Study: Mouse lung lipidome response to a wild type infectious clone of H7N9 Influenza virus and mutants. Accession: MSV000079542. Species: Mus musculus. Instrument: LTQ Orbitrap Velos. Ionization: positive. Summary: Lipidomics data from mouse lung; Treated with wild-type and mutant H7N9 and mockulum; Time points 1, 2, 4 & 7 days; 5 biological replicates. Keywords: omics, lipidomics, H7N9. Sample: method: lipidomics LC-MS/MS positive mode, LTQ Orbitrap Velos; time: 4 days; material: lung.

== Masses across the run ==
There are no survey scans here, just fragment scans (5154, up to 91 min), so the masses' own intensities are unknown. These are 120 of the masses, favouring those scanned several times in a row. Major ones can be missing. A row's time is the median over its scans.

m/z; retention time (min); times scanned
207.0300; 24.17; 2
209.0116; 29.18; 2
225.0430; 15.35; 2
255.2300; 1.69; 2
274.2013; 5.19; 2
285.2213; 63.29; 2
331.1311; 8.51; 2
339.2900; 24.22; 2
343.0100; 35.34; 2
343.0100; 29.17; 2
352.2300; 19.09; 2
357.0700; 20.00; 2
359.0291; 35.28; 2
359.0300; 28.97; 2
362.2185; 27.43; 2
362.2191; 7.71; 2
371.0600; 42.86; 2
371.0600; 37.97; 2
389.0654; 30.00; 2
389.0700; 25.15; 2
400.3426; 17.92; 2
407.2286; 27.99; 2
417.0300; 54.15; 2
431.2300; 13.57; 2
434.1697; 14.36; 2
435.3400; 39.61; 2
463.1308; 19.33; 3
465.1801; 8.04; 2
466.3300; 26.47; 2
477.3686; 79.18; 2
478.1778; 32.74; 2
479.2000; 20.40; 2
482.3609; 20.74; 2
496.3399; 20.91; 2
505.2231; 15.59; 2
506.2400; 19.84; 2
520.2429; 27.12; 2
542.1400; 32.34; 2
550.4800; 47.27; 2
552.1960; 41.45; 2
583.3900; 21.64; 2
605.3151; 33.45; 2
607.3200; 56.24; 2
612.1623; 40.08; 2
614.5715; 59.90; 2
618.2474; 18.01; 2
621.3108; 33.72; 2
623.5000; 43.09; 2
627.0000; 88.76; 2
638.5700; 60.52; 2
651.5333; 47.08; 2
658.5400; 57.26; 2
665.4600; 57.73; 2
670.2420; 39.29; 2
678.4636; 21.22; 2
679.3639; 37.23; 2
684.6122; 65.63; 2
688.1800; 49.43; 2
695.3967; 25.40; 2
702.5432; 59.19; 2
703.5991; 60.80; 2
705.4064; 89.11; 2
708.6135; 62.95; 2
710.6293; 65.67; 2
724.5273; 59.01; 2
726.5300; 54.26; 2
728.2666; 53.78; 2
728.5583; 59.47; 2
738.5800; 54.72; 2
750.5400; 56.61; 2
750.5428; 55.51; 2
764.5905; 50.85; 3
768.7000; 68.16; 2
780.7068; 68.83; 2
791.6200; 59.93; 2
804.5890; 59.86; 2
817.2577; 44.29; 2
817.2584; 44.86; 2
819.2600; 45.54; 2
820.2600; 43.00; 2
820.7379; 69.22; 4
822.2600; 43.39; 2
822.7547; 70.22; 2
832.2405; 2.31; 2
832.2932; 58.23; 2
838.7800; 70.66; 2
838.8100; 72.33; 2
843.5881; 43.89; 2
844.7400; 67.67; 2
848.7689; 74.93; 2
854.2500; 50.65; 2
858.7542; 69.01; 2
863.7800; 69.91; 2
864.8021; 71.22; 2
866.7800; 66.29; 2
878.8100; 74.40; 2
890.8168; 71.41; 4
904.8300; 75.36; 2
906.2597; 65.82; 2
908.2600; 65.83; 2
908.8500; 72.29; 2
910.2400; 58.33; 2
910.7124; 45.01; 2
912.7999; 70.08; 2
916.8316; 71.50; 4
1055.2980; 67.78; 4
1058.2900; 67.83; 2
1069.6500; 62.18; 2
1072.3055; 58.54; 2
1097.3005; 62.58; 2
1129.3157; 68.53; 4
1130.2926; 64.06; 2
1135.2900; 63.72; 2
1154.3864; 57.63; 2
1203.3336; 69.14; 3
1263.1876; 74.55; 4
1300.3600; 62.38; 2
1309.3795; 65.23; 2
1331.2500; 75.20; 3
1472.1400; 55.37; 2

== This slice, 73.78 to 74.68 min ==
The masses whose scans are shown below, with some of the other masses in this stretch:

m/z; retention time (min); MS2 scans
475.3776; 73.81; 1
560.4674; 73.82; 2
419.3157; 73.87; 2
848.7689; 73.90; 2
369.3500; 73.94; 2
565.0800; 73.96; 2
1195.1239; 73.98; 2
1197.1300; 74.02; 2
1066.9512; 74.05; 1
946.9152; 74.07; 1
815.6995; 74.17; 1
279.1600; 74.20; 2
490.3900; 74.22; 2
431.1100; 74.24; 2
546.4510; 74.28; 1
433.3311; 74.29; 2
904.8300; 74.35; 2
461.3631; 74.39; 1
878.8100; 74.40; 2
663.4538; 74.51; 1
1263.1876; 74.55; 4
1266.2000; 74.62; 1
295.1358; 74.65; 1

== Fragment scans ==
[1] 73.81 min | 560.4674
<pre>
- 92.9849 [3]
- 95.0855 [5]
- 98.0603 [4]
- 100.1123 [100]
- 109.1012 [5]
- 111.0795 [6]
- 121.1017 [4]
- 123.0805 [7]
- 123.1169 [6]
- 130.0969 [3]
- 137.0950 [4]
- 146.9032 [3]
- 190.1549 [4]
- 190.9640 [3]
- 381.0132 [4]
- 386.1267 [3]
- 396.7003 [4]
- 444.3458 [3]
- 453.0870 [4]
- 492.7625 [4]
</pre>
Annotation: Fragments: 123.1169 C9H15+, 123.0805 C8H11O+, 109.1012 C8H13+, 100.1123 C6H14N+, 98.0603 C5H8NO+, 95.0855 C7H11+. Ion formula C35H62NO4+; adduct and structure open. Confidence 0.92.

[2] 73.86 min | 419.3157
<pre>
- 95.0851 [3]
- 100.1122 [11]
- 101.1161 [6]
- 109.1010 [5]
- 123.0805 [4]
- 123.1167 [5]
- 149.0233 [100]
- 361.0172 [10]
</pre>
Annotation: Peaks explained: 149.0233 C8H5O3+, 123.1167 C9H15+, 123.0805 C8H11O+, 109.1010 C8H13+. Likely formula C26H42O4 ([M+H]+, ion C26H43O4+). Confidence 0.96. Class: Benzene and substituted derivatives.

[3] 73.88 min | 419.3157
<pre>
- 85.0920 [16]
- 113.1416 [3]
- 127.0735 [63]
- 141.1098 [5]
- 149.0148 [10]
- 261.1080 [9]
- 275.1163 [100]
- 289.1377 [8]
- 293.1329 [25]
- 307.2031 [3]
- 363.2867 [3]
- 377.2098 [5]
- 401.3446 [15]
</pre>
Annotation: Ion formula C26H43O4+; adduct and structure open. This scan alone may not settle the call. Some main peaks are unassigned, so the spectrum may be mixed.

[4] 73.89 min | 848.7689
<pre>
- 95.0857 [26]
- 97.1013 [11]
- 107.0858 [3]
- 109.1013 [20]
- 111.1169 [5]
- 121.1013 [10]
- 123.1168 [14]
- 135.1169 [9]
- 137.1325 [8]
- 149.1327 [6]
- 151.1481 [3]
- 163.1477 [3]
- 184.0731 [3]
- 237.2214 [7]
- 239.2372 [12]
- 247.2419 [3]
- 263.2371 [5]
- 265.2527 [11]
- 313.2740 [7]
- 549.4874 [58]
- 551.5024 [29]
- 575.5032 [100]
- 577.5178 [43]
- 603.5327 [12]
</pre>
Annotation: Assigned ions: 577.5178 C37H69O4+, 575.5032 C37H67O4+, 551.5024 C35H67O4+, 549.4874 C35H65O4+, 109.1013 C8H13+, 95.0857 C7H11+. [M+NH4]+ of TG 50:2, C53H98O6 (rule-based lipid annotation).

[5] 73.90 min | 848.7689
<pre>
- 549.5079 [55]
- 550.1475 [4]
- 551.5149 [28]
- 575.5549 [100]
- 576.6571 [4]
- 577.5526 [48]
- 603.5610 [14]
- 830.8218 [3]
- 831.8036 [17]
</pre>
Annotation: Ion formula C53H102NO6+; adduct and structure open. This scan alone may not settle the call.

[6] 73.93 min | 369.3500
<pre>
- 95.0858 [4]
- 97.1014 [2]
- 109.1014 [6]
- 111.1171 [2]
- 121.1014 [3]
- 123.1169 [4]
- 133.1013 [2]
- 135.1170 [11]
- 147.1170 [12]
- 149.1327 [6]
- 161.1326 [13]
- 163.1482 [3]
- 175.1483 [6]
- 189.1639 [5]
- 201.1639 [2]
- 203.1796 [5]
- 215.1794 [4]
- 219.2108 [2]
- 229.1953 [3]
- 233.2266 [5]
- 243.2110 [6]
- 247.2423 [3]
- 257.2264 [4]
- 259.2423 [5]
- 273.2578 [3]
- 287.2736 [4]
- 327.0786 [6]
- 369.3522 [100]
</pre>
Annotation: Assigned ions: 243.2110 C18H27+, 175.1483 C13H19+, 161.1326 C12H17+, 147.1170 C11H15+, 135.1170 C10H15+, 109.1014 C8H13+. Ion formula C27H45+; adduct and structure open. Confidence 1.00. Class: Steroids and steroid derivatives.

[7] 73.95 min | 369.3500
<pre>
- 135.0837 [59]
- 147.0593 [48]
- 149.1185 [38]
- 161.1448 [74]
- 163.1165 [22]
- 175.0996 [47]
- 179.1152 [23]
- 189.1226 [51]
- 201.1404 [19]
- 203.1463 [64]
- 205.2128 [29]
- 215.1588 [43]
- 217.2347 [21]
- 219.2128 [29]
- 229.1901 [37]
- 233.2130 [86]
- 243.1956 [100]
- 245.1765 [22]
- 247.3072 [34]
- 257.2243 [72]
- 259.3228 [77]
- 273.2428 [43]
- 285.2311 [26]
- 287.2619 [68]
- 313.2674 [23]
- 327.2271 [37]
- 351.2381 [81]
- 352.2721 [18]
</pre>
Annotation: Ion formula C27H45+; adduct and structure open. This scan alone may not settle the call. Some main peaks are unassigned, so the spectrum may be mixed.

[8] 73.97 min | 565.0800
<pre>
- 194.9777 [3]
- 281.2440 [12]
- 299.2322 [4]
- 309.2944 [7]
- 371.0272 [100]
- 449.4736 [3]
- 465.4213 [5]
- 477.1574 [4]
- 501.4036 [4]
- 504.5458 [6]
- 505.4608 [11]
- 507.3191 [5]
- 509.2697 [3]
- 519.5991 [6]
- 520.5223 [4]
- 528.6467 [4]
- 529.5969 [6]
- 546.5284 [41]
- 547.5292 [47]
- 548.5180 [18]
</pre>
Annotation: Best ion formula, uncertain: C16H27N2O16P2+. This scan alone may not settle the call.

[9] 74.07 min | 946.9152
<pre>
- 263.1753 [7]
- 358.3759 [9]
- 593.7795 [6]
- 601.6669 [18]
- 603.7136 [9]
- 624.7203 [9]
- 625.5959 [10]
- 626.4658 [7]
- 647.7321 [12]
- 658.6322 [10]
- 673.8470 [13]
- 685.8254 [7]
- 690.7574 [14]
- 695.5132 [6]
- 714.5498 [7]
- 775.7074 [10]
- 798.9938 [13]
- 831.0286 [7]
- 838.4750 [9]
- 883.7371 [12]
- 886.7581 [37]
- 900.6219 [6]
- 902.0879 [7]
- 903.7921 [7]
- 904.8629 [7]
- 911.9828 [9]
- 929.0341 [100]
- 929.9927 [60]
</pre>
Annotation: Best ion formula, uncertain: C61H120NO5+. This scan alone may not settle the call.

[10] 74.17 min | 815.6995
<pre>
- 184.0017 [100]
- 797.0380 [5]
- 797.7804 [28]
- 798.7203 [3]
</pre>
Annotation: Tentatively the lipid SM 42:1;O2 (C47H95N2O6P, [M+H]+). Confidence 0.61.

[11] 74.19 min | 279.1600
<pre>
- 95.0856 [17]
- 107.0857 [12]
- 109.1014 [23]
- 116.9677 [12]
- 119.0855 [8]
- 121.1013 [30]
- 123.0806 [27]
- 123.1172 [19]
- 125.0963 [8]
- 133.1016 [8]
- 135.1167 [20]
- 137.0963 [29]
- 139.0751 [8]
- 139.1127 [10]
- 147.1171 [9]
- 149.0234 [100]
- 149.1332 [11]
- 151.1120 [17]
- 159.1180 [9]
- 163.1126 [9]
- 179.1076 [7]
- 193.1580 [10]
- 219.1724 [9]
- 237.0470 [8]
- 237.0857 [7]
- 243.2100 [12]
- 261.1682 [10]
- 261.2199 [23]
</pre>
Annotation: Assigned ions: 149.0234 C8H5O3+, 137.0963 C9H13O+, 135.1167 C10H15+, 123.0806 C8H11O+, 121.1013 C9H13+, 109.1014 C8H13+. Likely formula C16H22O4 ([M+H]+, ion C16H23O4+). Confidence 0.84. Class: Benzene and substituted derivatives.
Structure candidates for C16H22O4 [M+H]+, most likely first:
  12% Dibutyl phthalate, CCCCOC(=O)c1ccccc1C(=O)OCCCC
  88% other

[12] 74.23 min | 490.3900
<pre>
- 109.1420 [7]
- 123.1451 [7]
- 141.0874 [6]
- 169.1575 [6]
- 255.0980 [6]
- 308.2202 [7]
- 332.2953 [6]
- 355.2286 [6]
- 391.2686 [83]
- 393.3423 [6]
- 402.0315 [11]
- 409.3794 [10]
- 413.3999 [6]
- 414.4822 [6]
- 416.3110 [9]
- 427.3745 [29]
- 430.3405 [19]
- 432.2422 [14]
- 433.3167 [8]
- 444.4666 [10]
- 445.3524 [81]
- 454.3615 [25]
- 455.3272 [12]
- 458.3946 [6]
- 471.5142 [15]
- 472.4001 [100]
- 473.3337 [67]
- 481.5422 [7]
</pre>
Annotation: Best ion formula, uncertain: C30H52NO4+. This scan alone may not settle the call.

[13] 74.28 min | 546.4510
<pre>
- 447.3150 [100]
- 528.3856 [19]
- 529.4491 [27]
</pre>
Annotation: Best ion formula, uncertain: C34H60NO4+. This scan alone may not settle the call. Some main peaks are unassigned, so the spectrum may be mixed.

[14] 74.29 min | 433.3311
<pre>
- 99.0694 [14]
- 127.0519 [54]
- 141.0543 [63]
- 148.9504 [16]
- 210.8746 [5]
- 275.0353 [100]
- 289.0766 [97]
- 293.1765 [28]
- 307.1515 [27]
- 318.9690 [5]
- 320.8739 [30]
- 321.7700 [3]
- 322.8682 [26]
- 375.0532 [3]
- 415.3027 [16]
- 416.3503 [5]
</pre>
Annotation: Assigned ions: 293.1765 C17H25O4+, 141.0543 C7H9O3+. Best ion formula, uncertain: C27H45O4+. Some main peaks are unassigned, so the spectrum may be mixed.

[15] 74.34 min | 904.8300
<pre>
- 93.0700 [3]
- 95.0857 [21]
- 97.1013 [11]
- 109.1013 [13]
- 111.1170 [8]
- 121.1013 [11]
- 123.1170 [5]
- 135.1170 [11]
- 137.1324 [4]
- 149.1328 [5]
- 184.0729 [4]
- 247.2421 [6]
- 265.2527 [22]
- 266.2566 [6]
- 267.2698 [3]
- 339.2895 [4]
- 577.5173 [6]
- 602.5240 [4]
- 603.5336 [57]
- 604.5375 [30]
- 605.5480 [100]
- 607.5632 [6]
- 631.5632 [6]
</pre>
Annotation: Peaks explained: 605.5480 C39H73O4+, 603.5336 C39H71O4+, 265.2527 C18H33O+, 95.0857 C7H11+. triacylglycerol; TG 54:2; C57H106O6; [M+NH4]+.

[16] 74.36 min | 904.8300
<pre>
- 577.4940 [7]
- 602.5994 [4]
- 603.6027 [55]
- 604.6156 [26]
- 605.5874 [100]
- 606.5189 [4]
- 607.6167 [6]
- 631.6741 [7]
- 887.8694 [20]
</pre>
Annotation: Likely formula C57H106O6 ([M+NH4]+, ion C57H110NO6+). Confidence 0.93. Class: Glycerolipids. This scan alone may not settle the call.

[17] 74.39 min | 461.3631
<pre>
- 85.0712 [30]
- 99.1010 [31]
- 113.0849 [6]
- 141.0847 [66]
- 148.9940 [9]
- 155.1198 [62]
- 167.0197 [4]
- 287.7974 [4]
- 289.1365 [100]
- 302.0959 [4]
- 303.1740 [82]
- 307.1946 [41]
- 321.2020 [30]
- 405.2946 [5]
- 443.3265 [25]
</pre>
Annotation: Best ion formula, uncertain: C29H49O4+. This scan alone may not settle the call. Some main peaks are unassigned, so the spectrum may be mixed.

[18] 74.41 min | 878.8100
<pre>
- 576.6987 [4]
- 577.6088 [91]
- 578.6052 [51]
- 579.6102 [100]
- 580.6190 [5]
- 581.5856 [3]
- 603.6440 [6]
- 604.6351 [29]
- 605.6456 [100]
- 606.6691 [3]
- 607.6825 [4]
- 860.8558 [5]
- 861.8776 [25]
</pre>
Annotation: Best ion formula, uncertain: C55H106NO6+. What was isolated is the M+2 isotope of that ion. Confidence 0.78.

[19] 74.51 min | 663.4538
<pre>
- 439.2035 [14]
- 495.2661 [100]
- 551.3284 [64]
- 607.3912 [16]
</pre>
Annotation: Mass differences fit C4H8 to 607.3912. Likely Tris(2,4-di-tert-butylphenyl)phosphate, CC(C)(C)c1ccc(OP(=O)(Oc2ccc(C(C)(C)C)cc2C(C)(C)C)Oc2ccc(C(C)(C)C)cc2C(C)(C)C)c(C(C)(C)C)c1 (C42H63O4P, [M+H]+). Confidence 0.80. Class: Organic phosphoric acids and derivatives.
Structure candidates for C42H63O4P [M+H]+, most likely first:
  80% Tris(2,4-di-tert-butylphenyl)phosphate, CC(C)(C)c1ccc(OP(=O)(Oc2ccc(C(C)(C)C)cc2C(C)(C)C)Oc2ccc(C(C)(C)C)cc2C(C)(C)C)c(C(C)(C)C)c1
  4% tris(3,5-ditert-butylphenyl) phosphate, CC(C)(C)c1cc(OP(=O)(Oc2cc(C(C)(C)C)cc(C(C)(C)C)c2)Oc2cc(C(C)(C)C)cc(C(C)(C)C)c2)cc(C(C)(C)C)c1
  16% other

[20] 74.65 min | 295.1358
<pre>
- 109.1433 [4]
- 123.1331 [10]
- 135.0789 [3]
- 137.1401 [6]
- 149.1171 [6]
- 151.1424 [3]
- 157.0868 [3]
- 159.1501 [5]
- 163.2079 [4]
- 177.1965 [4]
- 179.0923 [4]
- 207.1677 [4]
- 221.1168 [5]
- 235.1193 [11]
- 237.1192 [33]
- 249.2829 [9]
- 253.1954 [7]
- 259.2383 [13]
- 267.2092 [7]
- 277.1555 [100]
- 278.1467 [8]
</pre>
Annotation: Fragments with one fitting formula: 149.1171 C7H17O3+.

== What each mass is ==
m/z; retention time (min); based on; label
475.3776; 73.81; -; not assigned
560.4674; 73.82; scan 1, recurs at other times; C35H62NO4+ (perhaps background, or a peak's tail)
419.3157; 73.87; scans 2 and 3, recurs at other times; probably C26H42O4 [M+H]+ (perhaps background, or a peak's tail)
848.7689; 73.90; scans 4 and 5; TG 50:2, C53H98O6 [M+NH4]+
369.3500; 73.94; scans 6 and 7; C27H45+
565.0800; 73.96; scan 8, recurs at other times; tentatively C16H27N2O16P2+ (perhaps background, or a peak's tail)
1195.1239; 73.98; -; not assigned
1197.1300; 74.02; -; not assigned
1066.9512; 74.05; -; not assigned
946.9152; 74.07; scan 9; tentatively C61H120NO5+
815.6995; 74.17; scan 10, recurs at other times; tentatively SM 42:1;O2, C47H95N2O6P [M+H]+ (perhaps background, or a peak's tail)
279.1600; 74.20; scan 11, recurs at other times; probably C16H22O4 [M+H]+ (perhaps background, or a peak's tail)
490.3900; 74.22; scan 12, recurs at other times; tentatively C30H52NO4+ (perhaps background, or a peak's tail)
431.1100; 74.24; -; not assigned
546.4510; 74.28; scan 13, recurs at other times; tentatively C34H60NO4+ (the spectrum may be mixed) (perhaps background, or a peak's tail)
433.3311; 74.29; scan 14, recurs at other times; tentatively C27H45O4+ (the spectrum may be mixed) (perhaps background, or a peak's tail)
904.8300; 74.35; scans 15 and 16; TG 54:2, C57H106O6 [M+NH4]+
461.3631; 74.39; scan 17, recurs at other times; tentatively C29H49O4+ (the spectrum may be mixed) (perhaps background, or a peak's tail)
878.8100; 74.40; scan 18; perhaps an isotope peak of C55H106NO6+
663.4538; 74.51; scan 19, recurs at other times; likely Tris(2,4-di-tert-butylphenyl)phosphate, C42H63O4P [M+H]+, usually a lab contaminant (perhaps background, or a peak's tail)
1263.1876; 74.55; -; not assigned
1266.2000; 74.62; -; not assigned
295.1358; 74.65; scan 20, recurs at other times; not assigned (perhaps background, or a peak's tail)